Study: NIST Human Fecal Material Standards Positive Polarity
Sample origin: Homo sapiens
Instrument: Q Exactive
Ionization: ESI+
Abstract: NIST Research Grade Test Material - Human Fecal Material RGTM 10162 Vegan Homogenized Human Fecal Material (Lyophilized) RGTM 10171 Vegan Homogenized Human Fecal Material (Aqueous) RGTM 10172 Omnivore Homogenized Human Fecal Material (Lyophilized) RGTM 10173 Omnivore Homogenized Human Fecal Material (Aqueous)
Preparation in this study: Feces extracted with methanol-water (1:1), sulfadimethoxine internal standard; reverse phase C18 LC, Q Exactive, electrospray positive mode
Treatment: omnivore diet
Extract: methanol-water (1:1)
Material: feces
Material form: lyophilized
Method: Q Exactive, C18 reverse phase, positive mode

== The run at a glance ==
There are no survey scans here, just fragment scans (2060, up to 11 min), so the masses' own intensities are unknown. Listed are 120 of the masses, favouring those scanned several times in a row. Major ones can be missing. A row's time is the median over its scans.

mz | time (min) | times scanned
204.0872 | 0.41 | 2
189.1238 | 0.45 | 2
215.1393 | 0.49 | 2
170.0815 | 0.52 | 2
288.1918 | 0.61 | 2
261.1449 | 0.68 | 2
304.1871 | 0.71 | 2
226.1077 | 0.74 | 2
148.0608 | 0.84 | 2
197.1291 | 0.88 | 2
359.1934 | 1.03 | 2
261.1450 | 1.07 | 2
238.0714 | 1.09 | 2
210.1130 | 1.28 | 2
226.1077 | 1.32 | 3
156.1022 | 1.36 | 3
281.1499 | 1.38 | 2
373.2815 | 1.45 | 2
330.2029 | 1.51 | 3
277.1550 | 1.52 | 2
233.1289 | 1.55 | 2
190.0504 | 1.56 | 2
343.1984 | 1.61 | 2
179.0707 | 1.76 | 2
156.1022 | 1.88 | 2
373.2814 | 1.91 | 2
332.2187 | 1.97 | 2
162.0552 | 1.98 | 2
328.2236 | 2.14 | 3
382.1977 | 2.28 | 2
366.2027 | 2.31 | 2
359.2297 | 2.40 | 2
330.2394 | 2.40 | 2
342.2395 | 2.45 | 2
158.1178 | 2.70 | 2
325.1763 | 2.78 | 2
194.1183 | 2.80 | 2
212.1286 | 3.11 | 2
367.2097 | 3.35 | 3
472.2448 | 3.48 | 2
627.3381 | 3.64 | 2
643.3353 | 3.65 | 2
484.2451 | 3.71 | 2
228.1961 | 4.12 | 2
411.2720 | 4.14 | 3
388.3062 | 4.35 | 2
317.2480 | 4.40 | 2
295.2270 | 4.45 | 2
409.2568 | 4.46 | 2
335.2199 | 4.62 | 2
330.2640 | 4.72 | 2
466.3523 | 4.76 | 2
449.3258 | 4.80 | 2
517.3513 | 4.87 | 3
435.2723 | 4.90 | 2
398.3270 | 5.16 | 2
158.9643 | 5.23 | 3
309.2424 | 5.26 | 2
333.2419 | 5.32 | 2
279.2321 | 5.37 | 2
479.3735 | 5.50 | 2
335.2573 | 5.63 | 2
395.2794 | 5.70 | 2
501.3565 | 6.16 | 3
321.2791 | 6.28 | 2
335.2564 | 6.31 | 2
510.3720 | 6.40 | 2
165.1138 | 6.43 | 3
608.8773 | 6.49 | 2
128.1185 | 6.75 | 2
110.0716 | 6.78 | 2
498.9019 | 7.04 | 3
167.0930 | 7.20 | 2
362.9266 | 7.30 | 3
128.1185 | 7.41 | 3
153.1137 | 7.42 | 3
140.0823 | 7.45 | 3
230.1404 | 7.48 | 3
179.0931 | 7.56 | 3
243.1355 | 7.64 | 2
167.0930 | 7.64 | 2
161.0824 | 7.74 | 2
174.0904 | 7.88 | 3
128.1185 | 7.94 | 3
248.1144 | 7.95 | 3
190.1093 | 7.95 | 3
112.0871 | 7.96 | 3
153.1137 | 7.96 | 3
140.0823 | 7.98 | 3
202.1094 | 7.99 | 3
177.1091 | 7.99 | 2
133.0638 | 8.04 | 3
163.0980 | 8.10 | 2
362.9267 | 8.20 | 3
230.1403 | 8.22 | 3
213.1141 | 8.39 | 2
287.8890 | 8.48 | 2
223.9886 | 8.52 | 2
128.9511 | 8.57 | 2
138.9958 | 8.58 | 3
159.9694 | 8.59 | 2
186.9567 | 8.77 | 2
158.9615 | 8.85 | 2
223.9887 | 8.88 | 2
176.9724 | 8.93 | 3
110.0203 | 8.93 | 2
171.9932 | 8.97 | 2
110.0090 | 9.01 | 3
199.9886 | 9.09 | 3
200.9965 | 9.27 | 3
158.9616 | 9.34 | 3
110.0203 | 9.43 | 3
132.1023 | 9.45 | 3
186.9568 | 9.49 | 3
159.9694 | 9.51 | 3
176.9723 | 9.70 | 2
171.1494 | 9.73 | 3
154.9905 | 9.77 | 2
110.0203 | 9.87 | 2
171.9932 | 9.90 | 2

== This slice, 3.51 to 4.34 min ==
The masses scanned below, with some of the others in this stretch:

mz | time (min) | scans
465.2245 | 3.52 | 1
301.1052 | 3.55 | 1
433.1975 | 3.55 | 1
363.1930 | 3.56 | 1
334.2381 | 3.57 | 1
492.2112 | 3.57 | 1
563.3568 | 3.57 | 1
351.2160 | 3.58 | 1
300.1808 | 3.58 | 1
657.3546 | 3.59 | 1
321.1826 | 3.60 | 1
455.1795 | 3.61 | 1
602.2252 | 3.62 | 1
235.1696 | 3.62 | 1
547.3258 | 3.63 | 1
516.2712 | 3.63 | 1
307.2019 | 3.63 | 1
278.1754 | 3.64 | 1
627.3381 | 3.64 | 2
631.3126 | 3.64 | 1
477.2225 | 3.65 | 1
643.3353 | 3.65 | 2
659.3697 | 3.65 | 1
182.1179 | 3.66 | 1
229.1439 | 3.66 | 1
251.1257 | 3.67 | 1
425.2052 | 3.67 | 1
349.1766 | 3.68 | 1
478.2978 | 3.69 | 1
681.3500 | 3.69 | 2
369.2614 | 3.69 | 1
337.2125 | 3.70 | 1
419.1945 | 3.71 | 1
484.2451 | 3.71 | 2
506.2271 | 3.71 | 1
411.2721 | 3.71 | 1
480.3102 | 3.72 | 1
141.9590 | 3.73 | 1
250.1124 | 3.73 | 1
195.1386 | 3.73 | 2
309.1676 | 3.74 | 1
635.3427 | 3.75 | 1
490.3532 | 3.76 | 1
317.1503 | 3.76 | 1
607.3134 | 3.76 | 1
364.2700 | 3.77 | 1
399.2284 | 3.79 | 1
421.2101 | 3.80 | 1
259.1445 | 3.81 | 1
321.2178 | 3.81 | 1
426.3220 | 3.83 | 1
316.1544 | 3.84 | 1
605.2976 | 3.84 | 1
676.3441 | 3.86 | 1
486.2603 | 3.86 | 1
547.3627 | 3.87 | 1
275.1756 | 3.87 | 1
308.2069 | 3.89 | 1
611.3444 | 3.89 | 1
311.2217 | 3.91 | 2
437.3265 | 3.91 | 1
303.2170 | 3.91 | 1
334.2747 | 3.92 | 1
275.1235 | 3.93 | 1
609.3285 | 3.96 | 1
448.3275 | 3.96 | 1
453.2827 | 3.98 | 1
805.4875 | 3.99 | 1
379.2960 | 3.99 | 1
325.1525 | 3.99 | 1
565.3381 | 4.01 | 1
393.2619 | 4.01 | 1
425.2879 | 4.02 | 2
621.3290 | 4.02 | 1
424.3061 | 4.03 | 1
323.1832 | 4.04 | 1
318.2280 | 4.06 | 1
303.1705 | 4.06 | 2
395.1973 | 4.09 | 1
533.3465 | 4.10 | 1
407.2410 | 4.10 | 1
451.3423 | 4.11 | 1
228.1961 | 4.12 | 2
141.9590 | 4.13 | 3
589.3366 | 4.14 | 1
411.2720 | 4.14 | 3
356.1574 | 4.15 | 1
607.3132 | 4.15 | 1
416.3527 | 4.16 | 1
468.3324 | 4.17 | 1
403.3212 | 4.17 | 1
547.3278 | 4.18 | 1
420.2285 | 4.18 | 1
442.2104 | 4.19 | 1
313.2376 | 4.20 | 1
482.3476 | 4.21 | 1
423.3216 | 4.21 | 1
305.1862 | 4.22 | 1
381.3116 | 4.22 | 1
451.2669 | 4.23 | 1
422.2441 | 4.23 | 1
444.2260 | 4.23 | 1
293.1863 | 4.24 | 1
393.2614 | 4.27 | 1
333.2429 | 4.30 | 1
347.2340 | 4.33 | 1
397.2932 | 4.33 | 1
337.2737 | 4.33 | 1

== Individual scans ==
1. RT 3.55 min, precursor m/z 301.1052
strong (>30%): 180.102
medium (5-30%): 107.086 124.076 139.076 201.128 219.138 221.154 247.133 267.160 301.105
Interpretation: Best ion formula, uncertain: C15H18NaO5+. This ion alone may not settle the call. Some main peaks are unassigned, so the spectrum may be mixed.

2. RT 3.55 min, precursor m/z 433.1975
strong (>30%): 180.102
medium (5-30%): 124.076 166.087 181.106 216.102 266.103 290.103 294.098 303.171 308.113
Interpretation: Best ion formula, uncertain: C22H29N2O7+. (p = 0.58).
Peaks:
- 124.076: C7H10NO+
- 166.087: C9H12NO2+
- 180.102: C10H14NO2+
- 216.102: C13H14NO2+
- 266.103: C13H16NO5+
- 290.103: C15H16NO5+
- 294.098: C14H16NO6+
- 303.171: C17H23N2O3+
- 308.113: C15H18NO6+

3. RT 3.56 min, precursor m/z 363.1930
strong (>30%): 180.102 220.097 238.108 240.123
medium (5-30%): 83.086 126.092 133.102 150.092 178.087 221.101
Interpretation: Best ion formula, uncertain: C19H27N2O5+. This scan alone may not settle the call. (p = 0.68).
Peaks:
- 83.086: C6H11+
- 126.092: C7H12NO+
- 133.102: C10H13+
- 150.092: C9H12NO+
- 178.087: C10H12NO2+
- 180.102: C10H14NO2+
- 220.097: C12H14NO3+
- 238.108: C12H16NO4+
- 240.123: C12H18NO4+

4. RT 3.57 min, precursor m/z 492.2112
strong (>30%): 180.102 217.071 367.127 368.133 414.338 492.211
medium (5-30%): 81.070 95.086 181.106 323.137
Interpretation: Ion C25H31N3NaO6+, likely [M+Na]+ of C25H31N3O6; structure open. (p = 0.80).
Peaks:
- 81.070: C6H9+
- 95.086: C7H11+
- 180.102: C10H14NO2+
- 217.071: C9H13O6+
- 323.137: C17H20N2NaO3+
- 367.127: C18H20N2NaO5+
- 492.211: C25H31N3NaO6+ precursor

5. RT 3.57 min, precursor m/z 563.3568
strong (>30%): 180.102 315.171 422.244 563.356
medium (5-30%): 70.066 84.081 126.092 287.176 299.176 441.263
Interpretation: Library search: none. Formula: undetermined. By mass alone: 126.092 C7H12NO+, 84.081 C5H10N+, 70.066 C4H8N+. Possible markers: 84.081 (lysine or pipecolate immonium), 70.066 (proline immonium).

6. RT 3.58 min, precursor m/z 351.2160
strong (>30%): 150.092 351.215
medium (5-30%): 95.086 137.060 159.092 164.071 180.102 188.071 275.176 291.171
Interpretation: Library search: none. Formula: undetermined. By mass alone: 159.092 C10H11N2+, 150.092 C9H12NO+, 137.060 C8H9O2+, 95.086 C7H11+. Possible markers: 159.092 (tryptophan immonium).

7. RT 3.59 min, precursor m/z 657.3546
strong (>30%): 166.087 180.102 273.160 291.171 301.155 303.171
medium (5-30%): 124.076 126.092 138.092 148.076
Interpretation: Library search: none. Ranked ion formulas (unconfirmed): C39H49N2O7+ 0.20. By mass alone: 138.092 C8H12NO+, 126.092 C7H12NO+, 124.076 C7H10NO+.

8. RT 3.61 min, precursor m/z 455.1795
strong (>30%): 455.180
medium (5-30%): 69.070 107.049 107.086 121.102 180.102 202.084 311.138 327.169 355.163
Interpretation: Ion C22H28N2NaO7+, likely [M+Na]+ of C22H28N2O7; structure open. (p = 0.80).
Peaks:
- 69.070: C5H9+
- 107.049: C7H7O+
- 107.086: C8H11+
- 121.102: C9H13+
- 180.102: C10H14NO2+
- 202.084: C10H13NNaO2+
- 311.138: C16H20N2NaO3+
- 327.169: C17H24N2NaO3+
- 355.163: C18H24N2NaO4+
- 455.180: C22H28N2NaO7+ precursor

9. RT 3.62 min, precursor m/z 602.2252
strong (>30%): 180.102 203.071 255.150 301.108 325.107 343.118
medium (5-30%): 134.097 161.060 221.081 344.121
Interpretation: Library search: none. Formula: undetermined. By mass alone: 134.097 C9H12N+.

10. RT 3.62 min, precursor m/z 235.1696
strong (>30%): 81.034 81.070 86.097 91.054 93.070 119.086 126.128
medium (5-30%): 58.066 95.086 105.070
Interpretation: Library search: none. Formula: undetermined. By mass alone: 126.128 C8H16N+, 119.086 C9H11+, 105.070 C8H9+, 95.086 C7H11+, 93.070 C7H9+, 91.054 C7H7+, 86.097 C5H12N+, 81.070 C6H9+, 81.034 C5H5O+, 58.066 C3H8N+. Possible markers: 91.054 (benzyl or tropylium), 86.097 (leucine or isoleucine immonium).

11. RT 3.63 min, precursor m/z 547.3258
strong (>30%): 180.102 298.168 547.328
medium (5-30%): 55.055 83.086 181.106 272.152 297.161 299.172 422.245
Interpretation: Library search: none. Formula: undetermined. By mass alone: 83.086 C6H11+, 55.055 C4H7+.

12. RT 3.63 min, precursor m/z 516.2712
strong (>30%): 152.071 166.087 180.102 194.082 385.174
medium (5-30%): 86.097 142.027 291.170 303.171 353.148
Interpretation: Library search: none. Ranked ion formulas (unconfirmed): C27H38N3O7+ 0.42. By mass alone: 152.071 C8H10NO2+, 86.097 C5H12N+.

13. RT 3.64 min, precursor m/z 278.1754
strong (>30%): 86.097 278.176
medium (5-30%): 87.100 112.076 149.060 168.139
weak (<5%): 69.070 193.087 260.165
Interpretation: Likely O=C(CCCCc1ccc(O)c(O)c1)N1CCCCC1 (C16H23NO3, [M+H]+). (p = 0.80). Likely class: Piperidines.
Ranked candidates for C16H23NO3 [M+H]+:
- 80% O=C(CCCCc1ccc(O)c(O)c1)N1CCCCC1
- 20% something else
Peaks:
- 86.097: C5H12N+ (*N1CCCCC1)
- 112.076: C6H10NO+ (*C(=O)N1CCCCC1)
- 149.060: C9H9O2+
- 168.139: C10H18NO+ (*CCCCC(=O)N1CCCCC1)
- 193.087: C11H13O3+ (*C(=O)CCCCc1ccc(O)c(O)c1)
- 278.176: C16H24NO3+ precursor

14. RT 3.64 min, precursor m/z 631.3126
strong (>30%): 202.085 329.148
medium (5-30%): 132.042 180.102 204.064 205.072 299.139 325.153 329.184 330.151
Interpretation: Best ion formula, uncertain: C33H44N4NaO7+. (p = 0.51).
Ranked candidates for C33H44N4O7 [M+Na]+:
- 25% CCC1=C(C)C(Cc2[nH]c(Cc3[nH]c(CC4NC(=O)C(C)=C4CCO)c(C)c3CCC(=O)O)c(CCC(=O)O)c2C)NC1=O
- 75% something else
Peaks:
- 132.042: C6H7NNaO+
- 180.102: C10H14NO2+
- 202.085: C10H13NNaO2+
- 204.064: C9H11NNaO3+
- 205.072: C9H9N4O2+
- 299.139: C17H19N2O3+
- 325.153: C17H22N2NaO3+
- 329.148: C16H22N2NaO4+
- 329.184: C17H26N2NaO3+

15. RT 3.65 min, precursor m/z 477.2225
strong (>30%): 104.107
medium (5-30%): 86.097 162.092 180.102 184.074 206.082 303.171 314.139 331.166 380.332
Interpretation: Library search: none. Formula: undetermined. Mass differences fit C6H10O4 to 331.166. By mass alone: 104.107 C5H14NO+, 86.097 C5H12N+. Possible markers: 104.107 (choline).

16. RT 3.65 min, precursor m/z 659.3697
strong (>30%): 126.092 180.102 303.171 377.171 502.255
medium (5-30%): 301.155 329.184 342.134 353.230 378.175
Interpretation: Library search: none. Formula: undetermined. By mass alone: 126.092 C7H12NO+.

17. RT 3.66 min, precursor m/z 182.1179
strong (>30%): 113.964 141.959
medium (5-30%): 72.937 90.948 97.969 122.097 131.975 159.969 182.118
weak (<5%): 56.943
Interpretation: Best ion formula, uncertain: C10H16NO2+. The call may need more than this one scan. Some main peaks are unassigned, so the spectrum may be mixed.

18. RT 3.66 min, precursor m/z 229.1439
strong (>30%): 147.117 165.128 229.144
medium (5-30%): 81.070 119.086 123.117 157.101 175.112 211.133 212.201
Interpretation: Probably FA 12:2;O2, C12H20O4, as [M+H]+. (p = 0.75).
Peaks:
- 81.070: C6H9+
- 119.086: C9H11+
- 123.117: C9H15+
- 147.117: C11H15+
- 157.101: C12H13+
- 165.128: C11H17O+
- 175.112: C12H15O+
- 211.133: C12H19O3+
- 229.144: C12H21O4+ precursor

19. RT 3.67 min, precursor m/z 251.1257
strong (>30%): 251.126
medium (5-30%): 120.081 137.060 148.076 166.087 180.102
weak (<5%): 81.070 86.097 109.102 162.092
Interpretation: Comes out with scan 18, and together they fit one molecule, C12H20O4, as [M+H]+ there and [M+Na]+ here. Going by this scan only: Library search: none. Formula: undetermined. By mass alone: 120.081 C8H10N+, 109.102 C8H13+, 86.097 C5H12N+, 81.070 C6H9+. Possible markers: 120.081 (phenylalanine immonium).

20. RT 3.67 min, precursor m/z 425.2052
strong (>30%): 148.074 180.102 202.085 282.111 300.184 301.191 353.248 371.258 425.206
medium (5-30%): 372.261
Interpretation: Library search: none. Formula: undetermined.

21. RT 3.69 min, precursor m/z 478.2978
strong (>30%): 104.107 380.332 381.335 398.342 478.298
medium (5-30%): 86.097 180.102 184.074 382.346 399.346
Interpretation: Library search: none. Ranked ion formulas (unconfirmed): C27H44NO4S+ 0.09. Mass differences fit SO3 to 398.342. By mass alone: 104.107 C5H14NO+, 86.097 C5H12N+. Possible markers: 104.107 (choline).

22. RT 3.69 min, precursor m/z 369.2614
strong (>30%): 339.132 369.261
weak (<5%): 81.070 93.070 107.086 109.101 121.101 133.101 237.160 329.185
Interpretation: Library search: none. Formula: undetermined. By mass alone: 133.101 C10H13+, 121.101 C9H13+, 109.101 C8H13+, 107.086 C8H11+, 93.070 C7H9+, 81.070 C6H9+.

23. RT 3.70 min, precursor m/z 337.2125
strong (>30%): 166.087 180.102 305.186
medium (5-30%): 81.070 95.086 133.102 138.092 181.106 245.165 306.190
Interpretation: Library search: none. Ranked ion formulas (unconfirmed): C18H29N2O4+ 0.55. The first would be C18H28N2O4 as [M+H]+. Assuming C18H29N2O4+: peaks explained: 305.186 C17H25N2O3+, 245.165 C15H21N2O+, 180.102 C10H14NO2+, 166.087 C9H12NO2+, 138.092 C8H12NO+, 133.102 C10H13+, 95.086 C7H11+, 81.070 C6H9+. Mass differences fit CH4O to 305.186.

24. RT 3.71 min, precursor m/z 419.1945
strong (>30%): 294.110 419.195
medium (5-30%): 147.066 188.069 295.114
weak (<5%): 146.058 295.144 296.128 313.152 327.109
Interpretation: Best ion formula, uncertain: C23H28N2NaO4+. (p = 0.60).
Peaks:
- 146.058: C7H9NNaO+
- 147.066: C6H11O4+
- 188.069: C9H11NNaO2+
- 294.110: C16H17NNaO3+
- 419.195: C23H28N2NaO4+ precursor

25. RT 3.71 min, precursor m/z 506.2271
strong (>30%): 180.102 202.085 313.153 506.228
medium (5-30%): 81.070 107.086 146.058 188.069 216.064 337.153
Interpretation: Ion C26H33N3NaO6+, likely [M+Na]+ of C26H33N3O6; structure open. This ion alone may not settle the call. (p = 0.73).
Peaks:
- 81.070: C6H9+
- 107.086: C8H11+
- 146.058: C7H9NNaO+
- 180.102: C10H14NO2+
- 188.069: C9H11NNaO2+
- 202.085: C10H13NNaO2+
- 216.064: C10H11NNaO3+
- 313.153: C16H22N2NaO3+
- 337.153: C18H22N2NaO3+
- 506.228: C26H33N3NaO6+ precursor

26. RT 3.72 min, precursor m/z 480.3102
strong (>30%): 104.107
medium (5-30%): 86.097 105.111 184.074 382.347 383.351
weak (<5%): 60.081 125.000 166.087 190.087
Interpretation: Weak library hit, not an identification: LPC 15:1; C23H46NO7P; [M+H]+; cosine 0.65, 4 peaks. Formula: undetermined. By mass alone: 104.107 C5H14NO+, 86.097 C5H12N+. Possible markers: 104.107 (choline).

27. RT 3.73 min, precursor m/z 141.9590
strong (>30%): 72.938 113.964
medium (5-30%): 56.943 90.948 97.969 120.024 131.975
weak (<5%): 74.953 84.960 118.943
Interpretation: Reads as inorganic or metal-containing ion. (p = 0.80)

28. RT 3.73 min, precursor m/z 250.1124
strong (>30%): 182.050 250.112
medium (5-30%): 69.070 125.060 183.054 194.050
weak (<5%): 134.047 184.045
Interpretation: [M+H]+ of C11H15N5S; best candidate, uncertain: N-(3-methylbut-2-enyl)-2-methylsulfanyl-7H-purin-6-amine, CSc1nc(NCC=C(C)C)c2[nH]cnc2n1. (p = 0.62).
Ranked candidates for C11H15N5S [M+H]+:
- 62% N-(3-methylbut-2-enyl)-2-methylsulfanyl-7H-purin-6-amine, CSc1nc(NCC=C(C)C)c2[nH]cnc2n1
- 38% something else
Peaks:
- 69.070: C5H9+
- 182.050: C6H8N5S+
- 194.050: C7H8N5S+
- 250.112: C11H16N5S+ precursor

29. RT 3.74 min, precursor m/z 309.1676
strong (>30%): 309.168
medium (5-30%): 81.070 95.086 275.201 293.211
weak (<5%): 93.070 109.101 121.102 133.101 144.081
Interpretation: Best ion formula, uncertain: C15H26NaO5+. (p = 0.58).
Peaks:
- 81.070: C6H9+
- 93.070: C7H9+
- 95.086: C7H11+
- 109.101: C8H13+
- 121.102: C9H13+
- 133.101: C10H13+
- 309.168: C15H26NaO5+ precursor

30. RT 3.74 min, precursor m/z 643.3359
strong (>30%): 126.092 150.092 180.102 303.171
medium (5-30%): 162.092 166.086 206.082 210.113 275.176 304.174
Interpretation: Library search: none. Formula: undetermined. By mass alone: 150.092 C9H12NO+, 126.092 C7H12NO+.

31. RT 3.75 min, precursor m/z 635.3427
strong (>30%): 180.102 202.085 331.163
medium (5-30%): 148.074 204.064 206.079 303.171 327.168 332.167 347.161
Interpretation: Best ion formula, uncertain: C33H48N4NaO7+. This scan alone may not settle the call. (p = 0.71).
Peaks:
- 148.074: C7H11NNaO+
- 180.102: C10H14NO2+
- 202.085: C10H13NNaO2+
- 204.064: C9H11NNaO3+
- 206.079: C9H13NNaO3+
- 303.171: C17H23N2O3+
- 331.163: C16H24N2NaO4+
- 347.161: C18H23N2O5+

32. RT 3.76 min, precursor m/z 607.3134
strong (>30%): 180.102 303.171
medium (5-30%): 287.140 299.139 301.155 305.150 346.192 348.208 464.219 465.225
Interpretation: Best ion formula, uncertain: C33H43N4O7+. (p = 0.82). Likely class: Tetrapyrroles and derivatives.
Peaks:
- 180.102: C10H14NO2+
- 287.140: C16H19N2O3+
- 299.139: C17H19N2O3+
- 301.155: C17H21N2O3+
- 303.171: C17H23N2O3+
- 305.150: C16H21N2O4+
- 346.192: C22H24N3O+
- 348.208: C22H26N3O+
- 464.219: C26H30N3O5+

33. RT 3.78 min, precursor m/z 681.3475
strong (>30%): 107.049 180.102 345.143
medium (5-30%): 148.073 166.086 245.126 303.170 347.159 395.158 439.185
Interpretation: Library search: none. Formula: undetermined. By mass alone: 107.049 C7H7O+.

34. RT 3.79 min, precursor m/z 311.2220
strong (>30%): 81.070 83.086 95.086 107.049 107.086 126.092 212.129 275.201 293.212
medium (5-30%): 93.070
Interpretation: Composition C18H31O4+; not identified further. (p = 1.00).
Peaks:
- 81.070: C6H9+
- 83.086: C6H11+
- 93.070: C7H9+
- 95.086: C7H11+
- 107.049: C7H7O+
- 107.086: C8H11+
- 275.201: C18H27O2+
- 293.212: C18H29O3+

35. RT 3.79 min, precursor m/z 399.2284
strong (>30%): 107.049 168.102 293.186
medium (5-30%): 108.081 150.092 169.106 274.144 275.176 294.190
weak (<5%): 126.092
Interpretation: Ion C23H31N2O4+, likely [M+H]+ of C23H30N2O4; structure open. (p = 0.85).
Peaks:
- 107.049: C7H7O+
- 108.081: C7H10N+
- 150.092: C9H12NO+
- 168.102: C9H14NO2+
- 274.144: C16H20NO3+
- 275.176: C16H23N2O2+
- 293.186: C16H25N2O3+

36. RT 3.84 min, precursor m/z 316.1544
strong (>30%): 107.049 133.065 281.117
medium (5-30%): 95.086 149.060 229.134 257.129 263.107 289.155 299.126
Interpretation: [M+NH4]+ of C18H18O4; best candidate, uncertain: Enterolactone, O=C1OCC(Cc2cccc(O)c2)C1Cc1cccc(O)c1. (p = 0.61). Likely class: Furanoid lignans.
Ranked candidates for C18H18O4 [M+NH4]+:
- 61% Enterolactone, O=C1OCC(Cc2cccc(O)c2)C1Cc1cccc(O)c1
- 9% 4,5-bis[(3-hydroxyphenyl)methyl]oxolan-3-one, O=C1COC(Cc2cccc(O)c2)C1Cc1cccc(O)c1
- 5% 4,4-bis[(3-hydroxyphenyl)methyl]oxolan-2-one, O=C1CC(Cc2cccc(O)c2)(Cc2cccc(O)c2)CO1
- 25% something else
Peaks:
- 95.086: C7H11+
- 107.049: C7H7O+
- 133.065: C9H9O+
- 149.060: C9H9O2+
- 263.107: C18H15O2+
- 281.117: C18H17O3+

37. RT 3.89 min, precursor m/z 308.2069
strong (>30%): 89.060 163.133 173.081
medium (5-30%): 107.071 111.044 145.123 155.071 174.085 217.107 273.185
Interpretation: Composition C14H30NO6+; not identified further. (p = 1.00).
Peaks:
- 89.060: C4H9O2+
- 107.071: C4H11O3+
- 111.044: C6H7O2+
- 145.123: C8H17O2+
- 155.071: C8H11O3+
- 163.133: C8H19O3+

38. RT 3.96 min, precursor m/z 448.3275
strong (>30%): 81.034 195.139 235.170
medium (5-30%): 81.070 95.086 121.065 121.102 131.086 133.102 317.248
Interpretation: Ion C23H46NO7+, likely [M+NH4]+ of C23H42O7; structure open. This ion alone may not settle the call. (p = 0.72).
Peaks:
- 81.034: C5H5O+
- 81.070: C6H9+
- 95.086: C7H11+
- 121.065: C8H9O+
- 121.102: C9H13+
- 131.086: C10H11+
- 133.102: C10H13+
- 195.139: C12H19O2+
- 235.170: C15H23O2+
- 317.248: C21H33O2+

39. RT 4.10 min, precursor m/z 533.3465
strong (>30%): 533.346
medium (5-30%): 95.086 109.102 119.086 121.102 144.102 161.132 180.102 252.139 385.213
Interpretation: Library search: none. Formula: undetermined. By mass alone: 161.132 C12H17+, 144.102 C7H14NO2+, 121.102 C9H13+, 119.086 C9H11+, 109.102 C8H13+, 95.086 C7H11+.

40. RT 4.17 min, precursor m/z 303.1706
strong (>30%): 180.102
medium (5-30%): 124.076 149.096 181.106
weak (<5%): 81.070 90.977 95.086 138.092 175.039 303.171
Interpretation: Best ion formula, uncertain: C17H23N2O3+. (p = 0.53).
Peaks:
- 124.076: C7H10NO+
- 138.092: C8H12NO+
- 149.096: C10H13O+
- 175.039: C10H7O3+
- 180.102: C10H14NO2+
- 303.171: C17H23N2O3+ precursor

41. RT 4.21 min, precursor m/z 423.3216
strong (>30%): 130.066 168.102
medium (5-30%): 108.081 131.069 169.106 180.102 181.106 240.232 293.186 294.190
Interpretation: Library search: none. Ranked ion formulas (unconfirmed): C24H43N2O4+ 0.26. By mass alone: 130.066 C9H8N+, 108.081 C7H10N+. Possible markers: 130.066 (indole methylene).

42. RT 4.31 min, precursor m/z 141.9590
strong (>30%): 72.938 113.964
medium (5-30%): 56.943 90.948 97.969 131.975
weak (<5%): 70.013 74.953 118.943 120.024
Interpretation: Reads as inorganic or metal-containing ion. (p = 0.80)

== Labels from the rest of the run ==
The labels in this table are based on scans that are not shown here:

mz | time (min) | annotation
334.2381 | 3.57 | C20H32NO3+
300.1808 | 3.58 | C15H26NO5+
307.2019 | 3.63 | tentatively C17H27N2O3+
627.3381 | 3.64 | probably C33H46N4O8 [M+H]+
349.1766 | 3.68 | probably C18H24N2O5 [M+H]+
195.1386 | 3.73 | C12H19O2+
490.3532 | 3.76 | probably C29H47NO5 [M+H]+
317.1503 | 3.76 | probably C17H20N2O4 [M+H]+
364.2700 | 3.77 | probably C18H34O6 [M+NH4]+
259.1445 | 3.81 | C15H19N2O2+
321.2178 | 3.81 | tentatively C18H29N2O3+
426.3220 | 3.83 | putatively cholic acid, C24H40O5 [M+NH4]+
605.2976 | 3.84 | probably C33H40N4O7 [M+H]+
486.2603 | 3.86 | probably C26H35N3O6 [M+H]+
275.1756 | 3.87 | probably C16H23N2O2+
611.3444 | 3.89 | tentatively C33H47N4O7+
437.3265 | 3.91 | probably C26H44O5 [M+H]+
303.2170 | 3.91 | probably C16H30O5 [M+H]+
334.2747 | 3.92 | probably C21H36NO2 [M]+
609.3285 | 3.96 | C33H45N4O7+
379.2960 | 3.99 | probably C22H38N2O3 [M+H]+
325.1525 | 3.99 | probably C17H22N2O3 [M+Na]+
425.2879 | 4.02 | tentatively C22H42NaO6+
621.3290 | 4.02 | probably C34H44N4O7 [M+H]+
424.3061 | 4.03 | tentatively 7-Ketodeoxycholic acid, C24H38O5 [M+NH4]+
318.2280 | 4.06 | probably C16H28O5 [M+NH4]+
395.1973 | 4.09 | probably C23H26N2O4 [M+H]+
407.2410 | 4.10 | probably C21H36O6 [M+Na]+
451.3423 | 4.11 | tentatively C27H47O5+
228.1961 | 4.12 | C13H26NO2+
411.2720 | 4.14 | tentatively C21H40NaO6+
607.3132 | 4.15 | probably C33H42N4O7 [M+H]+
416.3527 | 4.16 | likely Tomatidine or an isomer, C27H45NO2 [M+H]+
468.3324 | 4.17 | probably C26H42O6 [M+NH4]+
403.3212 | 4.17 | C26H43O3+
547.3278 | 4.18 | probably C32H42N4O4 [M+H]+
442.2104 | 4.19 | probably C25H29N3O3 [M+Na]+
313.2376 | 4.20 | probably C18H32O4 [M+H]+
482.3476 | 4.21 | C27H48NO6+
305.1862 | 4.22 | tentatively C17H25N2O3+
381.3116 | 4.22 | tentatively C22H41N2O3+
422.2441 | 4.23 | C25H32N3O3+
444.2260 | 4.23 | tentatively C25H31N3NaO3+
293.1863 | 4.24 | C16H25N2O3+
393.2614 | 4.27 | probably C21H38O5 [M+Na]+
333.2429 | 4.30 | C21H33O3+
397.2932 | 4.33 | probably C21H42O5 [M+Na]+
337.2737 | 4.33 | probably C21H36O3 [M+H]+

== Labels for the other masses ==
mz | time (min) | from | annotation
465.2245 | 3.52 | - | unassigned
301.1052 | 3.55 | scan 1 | tentatively C15H18NaO5+ (the spectrum may be mixed)
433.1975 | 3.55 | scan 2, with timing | probably [M+H]+ of the molecule that gives 455.1795 (C22H28N2O7)
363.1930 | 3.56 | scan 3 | tentatively C19H27N2O5+
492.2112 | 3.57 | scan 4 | probably C25H31N3O6 [M+Na]+
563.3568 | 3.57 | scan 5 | unassigned
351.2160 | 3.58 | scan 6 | unassigned
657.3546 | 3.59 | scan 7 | unassigned
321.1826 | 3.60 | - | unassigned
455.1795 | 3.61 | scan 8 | probably C22H28N2O7 [M+Na]+
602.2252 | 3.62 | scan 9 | unassigned
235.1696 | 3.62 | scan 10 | unassigned
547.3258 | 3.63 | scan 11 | unassigned
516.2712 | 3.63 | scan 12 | unassigned
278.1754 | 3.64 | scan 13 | likely O=C(CCCCc1ccc(O)c(O)c1)N1CCCCC1, C16H23NO3 [M+H]+
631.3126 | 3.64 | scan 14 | tentatively C33H44N4NaO7+
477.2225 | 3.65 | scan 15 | unassigned
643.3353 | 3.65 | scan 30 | unassigned
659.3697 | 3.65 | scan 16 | unassigned
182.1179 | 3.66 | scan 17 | tentatively C10H16NO2+ (the spectrum may be mixed)
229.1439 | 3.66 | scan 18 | likely FA 12:2;O2, C12H20O4 [M+H]+
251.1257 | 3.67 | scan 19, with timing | probably [M+Na]+ of the molecule that gives 229.1439 (likely FA 12:2;O2)
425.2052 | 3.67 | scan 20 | unassigned
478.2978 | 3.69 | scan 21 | unassigned
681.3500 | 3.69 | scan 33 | unassigned
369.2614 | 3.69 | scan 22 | unassigned
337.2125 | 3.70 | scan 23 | unassigned
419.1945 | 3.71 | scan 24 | tentatively C23H28N2NaO4+
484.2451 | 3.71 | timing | probably [M+H]+ of the molecule that gives 506.2271 (C26H33N3O6)
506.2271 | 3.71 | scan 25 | probably C26H33N3O6 [M+Na]+
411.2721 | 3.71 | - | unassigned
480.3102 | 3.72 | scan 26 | unassigned
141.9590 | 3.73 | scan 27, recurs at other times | probably an inorganic or metal-containing ion (perhaps background, or a peak's tail)
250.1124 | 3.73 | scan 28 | tentatively N-(3-methylbut-2-enyl)-2-methylsulfanyl-7H-purin-6-amine, C11H15N5S [M+H]+
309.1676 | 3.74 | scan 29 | tentatively C15H26NaO5+
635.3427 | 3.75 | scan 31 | tentatively C33H48N4NaO7+
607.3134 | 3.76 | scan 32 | tentatively C33H43N4O7+
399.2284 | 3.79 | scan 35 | probably C23H30N2O4 [M+H]+
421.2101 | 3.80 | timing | probably [M+Na]+ of the molecule that gives 399.2284 (C23H30N2O4)
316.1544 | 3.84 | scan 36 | tentatively Enterolactone, C18H18O4 [M+NH4]+
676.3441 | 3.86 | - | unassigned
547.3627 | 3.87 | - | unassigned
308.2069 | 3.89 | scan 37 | C14H30NO6+
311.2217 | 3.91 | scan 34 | C18H31O4+
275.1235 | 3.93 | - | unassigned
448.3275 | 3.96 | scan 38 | probably C23H42O7 [M+NH4]+
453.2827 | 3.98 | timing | probably [M+Na]+ of the molecule that gives 448.3275 (C23H42O7)
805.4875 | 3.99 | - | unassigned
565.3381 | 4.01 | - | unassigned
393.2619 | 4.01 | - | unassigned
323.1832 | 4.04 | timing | probably [M+Na]+ of the molecule that gives 318.2280 (C16H28O5)
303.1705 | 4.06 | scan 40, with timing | probably [M+H]+ of the molecule that gives 325.1525 (C17H22N2O3)
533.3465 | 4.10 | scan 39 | unassigned
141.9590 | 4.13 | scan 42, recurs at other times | probably an inorganic or metal-containing ion (perhaps background, or a peak's tail)
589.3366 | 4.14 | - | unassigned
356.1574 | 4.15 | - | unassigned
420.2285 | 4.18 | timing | probably [M+H]+ of the molecule that gives 442.2104 (C25H29N3O3)
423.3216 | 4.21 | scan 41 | unassigned
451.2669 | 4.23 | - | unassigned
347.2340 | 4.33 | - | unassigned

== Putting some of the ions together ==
- At 3.61 min, 2 masses probably come from one molecule, C22H28N2O7: 455.1795 [M+Na]+ and 433.1975 [M+H]+.
- At 3.66 min, 2 masses probably come from one molecule, likely FA 12:2;O2 (C12H20O4): 229.1439 [M+H]+ and 251.1257 [M+Na]+.
- At 3.71 min, 2 masses probably come from one molecule, C26H33N3O6: 506.2271 [M+Na]+ and 484.2451 [M+H]+.
- At 3.79 min, 2 masses probably come from one molecule, C23H30N2O4: 399.2284 [M+H]+ and 421.2101 [M+Na]+.
- At 3.96 min, 2 masses probably come from one molecule, C23H42O7: 448.3275 [M+NH4]+ and 453.2827 [M+Na]+.
- At 3.99 min, 2 masses probably come from one molecule, C17H22N2O3: 325.1525 [M+Na]+ and 303.1705 [M+H]+.
- At 4.06 min, 2 masses probably come from one molecule, C16H28O5: 318.2280 [M+NH4]+ and 323.1832 [M+Na]+.
- At 4.19 min, 2 masses probably come from one molecule, C25H29N3O3: 442.2104 [M+Na]+ and 420.2285 [M+H]+.